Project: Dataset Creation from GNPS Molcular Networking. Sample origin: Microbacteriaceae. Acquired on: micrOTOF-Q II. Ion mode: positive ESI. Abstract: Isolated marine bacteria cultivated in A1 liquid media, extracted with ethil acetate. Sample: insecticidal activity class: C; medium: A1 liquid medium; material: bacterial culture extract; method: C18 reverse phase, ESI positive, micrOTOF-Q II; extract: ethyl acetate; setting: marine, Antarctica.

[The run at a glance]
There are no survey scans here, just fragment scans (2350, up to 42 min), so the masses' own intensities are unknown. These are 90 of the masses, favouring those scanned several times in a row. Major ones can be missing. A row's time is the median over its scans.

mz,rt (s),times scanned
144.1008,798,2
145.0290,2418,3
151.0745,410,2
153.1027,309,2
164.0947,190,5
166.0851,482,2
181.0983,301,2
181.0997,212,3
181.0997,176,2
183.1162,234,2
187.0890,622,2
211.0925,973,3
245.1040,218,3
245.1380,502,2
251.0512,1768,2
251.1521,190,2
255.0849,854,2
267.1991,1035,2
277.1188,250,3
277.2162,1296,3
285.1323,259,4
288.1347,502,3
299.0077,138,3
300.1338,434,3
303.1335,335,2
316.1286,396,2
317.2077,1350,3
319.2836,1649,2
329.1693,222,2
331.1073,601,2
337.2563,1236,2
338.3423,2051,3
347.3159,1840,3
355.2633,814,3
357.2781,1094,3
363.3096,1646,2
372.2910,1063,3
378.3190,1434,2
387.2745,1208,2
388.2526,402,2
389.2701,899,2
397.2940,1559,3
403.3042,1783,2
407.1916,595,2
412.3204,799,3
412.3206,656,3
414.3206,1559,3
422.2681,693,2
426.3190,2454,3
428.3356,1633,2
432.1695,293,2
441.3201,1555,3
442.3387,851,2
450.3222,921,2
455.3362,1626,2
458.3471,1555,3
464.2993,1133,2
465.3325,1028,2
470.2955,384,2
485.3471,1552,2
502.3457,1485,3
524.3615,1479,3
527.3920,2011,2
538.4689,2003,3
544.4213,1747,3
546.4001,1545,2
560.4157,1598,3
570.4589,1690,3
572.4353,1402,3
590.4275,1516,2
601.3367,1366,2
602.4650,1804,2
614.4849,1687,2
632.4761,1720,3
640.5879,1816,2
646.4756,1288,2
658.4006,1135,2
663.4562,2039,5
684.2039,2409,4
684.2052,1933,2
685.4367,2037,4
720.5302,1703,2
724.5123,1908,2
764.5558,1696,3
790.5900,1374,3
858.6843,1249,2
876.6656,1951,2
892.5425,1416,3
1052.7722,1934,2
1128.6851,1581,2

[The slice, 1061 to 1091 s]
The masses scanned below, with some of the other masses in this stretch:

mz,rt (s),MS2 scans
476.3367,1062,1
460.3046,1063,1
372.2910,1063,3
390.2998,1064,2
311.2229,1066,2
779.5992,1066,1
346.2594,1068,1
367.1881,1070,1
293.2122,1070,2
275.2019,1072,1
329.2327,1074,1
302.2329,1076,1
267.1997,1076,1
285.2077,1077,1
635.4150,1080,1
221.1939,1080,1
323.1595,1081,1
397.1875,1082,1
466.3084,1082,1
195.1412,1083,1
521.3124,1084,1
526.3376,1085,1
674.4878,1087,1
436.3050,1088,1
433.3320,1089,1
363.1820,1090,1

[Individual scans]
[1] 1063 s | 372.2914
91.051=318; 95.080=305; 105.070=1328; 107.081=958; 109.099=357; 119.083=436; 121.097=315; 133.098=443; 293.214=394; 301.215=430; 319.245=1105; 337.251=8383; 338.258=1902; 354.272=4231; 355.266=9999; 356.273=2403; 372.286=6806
Ion formula probably C24H38NO2+. A better scan would help confirm this.

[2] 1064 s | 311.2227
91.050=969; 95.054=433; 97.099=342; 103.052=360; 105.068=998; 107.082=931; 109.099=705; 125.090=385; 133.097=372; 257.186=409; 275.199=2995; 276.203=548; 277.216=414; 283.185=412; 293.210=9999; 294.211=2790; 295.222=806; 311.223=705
C18H31O4+; most likely C18H30O4 as [M+H]+. No structure assigned. Confidence 0.79.
Peaks:
  311.223 C18H31O4+ precursor
  293.210 C18H29O3+ loss of H2O
  275.199 C18H27O2+ loss of 2 H2O

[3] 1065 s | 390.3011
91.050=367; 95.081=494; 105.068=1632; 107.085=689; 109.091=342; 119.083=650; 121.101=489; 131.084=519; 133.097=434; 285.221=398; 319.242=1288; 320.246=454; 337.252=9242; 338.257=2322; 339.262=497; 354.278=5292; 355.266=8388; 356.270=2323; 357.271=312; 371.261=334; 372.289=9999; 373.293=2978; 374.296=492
Ion formula probably C24H40NO3+. Another ion of the same compound would help confirm this. Confidence 0.76.
Peaks:
  372.289 C24H38NO2+ loss of H2O
  354.278 C24H36NO+ loss of 2 H2O
  337.252 C24H33O+ loss of 2 H2O + NH3
  319.242 C24H31+
  121.101 C9H13+
  107.085 C8H11+

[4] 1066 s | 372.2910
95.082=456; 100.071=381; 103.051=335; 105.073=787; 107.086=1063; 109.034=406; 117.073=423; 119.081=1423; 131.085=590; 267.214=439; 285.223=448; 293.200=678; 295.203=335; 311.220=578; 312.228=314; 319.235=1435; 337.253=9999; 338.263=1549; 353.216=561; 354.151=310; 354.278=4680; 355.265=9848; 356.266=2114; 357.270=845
Mass differences fit H2O to 354.278, H2O + NH3 to 337.253. Small ions: 131.085 C10H11+, 119.081 C4H11N2O2+, 107.086 C8H11+.

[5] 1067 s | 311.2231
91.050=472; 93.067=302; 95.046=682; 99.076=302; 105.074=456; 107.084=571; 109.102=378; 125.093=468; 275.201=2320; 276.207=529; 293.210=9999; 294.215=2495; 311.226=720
C18H31O4+; most likely C18H30O4 as [M+H]+. No structure assigned. A better scan would help confirm this. Confidence 0.73.
Peaks:
  293.210 C18H29O3+ loss of H2O

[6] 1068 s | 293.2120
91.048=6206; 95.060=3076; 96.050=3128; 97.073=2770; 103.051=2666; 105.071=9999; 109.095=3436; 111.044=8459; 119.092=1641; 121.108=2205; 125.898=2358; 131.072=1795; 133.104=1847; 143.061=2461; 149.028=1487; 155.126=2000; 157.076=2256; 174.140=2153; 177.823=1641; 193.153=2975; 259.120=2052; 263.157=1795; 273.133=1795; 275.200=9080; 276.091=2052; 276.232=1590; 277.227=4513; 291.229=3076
Mass differences fit H2O to 275.200. Small ions: 111.044 C6H7O2+.

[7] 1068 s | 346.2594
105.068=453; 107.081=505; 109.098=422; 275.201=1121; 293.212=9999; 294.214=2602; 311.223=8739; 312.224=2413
Ion formula probably C18H36NO5+. The call may need more than this one scan.

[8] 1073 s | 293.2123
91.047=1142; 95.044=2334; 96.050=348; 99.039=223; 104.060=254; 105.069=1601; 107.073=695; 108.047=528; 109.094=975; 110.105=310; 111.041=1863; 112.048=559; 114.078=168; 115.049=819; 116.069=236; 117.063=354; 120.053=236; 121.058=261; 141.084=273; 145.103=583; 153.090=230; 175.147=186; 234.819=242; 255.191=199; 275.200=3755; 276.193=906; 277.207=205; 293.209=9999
Ion formula probably C18H29O3+.

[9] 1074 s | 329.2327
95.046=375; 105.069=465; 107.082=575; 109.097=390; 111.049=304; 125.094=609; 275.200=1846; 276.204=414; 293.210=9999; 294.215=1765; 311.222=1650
Ion formula C18H33O5+; adduct and structure open. Another ion of the same compound would help confirm this. Confidence 0.95.
Peaks:
  293.210 C18H29O3+ loss of 2 H2O
  275.200 C18H27O2+ loss of 3 H2O
  105.069 C8H9+

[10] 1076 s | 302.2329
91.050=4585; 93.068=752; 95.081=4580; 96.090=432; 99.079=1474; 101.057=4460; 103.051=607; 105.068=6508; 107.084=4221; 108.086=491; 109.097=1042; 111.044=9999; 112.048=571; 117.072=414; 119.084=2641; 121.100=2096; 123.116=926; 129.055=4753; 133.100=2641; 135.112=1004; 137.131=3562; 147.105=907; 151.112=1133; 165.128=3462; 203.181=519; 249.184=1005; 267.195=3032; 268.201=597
Mass differences fit H2O + NH3 to 267.195. Small ions: 137.131 C10H17+, 129.055 C6H9O3+, 123.116 C9H15+.

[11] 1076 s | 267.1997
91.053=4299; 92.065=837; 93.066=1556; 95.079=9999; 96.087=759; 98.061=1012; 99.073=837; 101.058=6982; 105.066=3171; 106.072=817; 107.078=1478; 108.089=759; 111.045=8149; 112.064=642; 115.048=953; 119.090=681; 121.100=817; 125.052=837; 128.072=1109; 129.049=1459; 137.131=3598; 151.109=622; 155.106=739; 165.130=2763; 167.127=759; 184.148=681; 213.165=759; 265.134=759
Unassigned.

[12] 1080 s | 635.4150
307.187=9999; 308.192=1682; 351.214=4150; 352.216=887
Ion formula probably C36H59O9+. Confidence 0.51.
Peaks:
  351.214 C20H31O5+
  307.187 C18H27O4+

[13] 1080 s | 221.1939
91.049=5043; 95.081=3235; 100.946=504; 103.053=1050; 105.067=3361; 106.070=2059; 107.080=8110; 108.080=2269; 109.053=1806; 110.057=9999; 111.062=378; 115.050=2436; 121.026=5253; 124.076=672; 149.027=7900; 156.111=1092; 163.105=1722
No annotation.

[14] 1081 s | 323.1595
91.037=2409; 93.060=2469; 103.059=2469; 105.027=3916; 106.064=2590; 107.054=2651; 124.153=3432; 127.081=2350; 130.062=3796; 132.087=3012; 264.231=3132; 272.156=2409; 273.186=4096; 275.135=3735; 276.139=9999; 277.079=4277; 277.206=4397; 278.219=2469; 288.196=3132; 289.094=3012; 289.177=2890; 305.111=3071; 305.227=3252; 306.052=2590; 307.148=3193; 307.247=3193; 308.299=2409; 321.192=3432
Small ions: 106.064 C7H8N+.

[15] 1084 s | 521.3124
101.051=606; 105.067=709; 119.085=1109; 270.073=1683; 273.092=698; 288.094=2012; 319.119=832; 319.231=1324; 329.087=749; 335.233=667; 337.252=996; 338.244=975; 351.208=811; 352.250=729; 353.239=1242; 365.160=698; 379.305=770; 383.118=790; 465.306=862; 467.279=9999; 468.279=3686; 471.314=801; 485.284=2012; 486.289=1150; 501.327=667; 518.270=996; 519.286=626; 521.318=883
Ion formula probably C29H45O8+.

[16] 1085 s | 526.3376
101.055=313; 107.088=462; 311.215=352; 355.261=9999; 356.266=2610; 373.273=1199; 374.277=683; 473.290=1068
Ion formula C28H48NO8+; adduct and structure open. Some main peaks are unassigned, so the spectrum may be mixed.

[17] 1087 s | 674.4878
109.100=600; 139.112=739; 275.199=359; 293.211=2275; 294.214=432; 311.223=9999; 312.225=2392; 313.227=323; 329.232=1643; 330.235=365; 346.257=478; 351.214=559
Small ions: 139.112 C9H15O+, 109.100 C8H13+.

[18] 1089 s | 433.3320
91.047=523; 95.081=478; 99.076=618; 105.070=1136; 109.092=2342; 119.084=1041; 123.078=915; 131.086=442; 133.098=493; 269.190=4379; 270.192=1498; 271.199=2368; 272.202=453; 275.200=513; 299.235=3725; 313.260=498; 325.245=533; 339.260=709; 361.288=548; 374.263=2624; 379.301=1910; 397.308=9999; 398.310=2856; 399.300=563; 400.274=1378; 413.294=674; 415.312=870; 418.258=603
Ion formula C27H45O4+; adduct and structure open. Some main peaks are unassigned, so the spectrum may be mixed.

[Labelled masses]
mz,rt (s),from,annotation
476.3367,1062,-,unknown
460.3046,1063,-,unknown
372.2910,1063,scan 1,tentatively C24H38NO2+
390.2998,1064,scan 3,tentatively C24H40NO3+
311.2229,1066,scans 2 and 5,probably C18H30O4 [M+H]+
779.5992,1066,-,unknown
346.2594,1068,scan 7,tentatively C18H36NO5+
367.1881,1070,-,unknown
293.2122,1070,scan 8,tentatively C18H29O3+
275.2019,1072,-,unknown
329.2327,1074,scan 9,probably C18H33O5+
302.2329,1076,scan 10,unknown
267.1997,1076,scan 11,unknown
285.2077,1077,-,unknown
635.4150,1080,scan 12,tentatively C36H59O9+
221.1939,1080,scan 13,unknown
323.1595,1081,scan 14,unknown
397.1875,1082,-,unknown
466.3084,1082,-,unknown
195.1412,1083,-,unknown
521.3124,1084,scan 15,tentatively C29H45O8+
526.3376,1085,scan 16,probably C28H48NO8+ (the spectrum may be mixed)
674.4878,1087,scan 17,unknown
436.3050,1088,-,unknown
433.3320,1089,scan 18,probably C27H45O4+ (the spectrum may be mixed)
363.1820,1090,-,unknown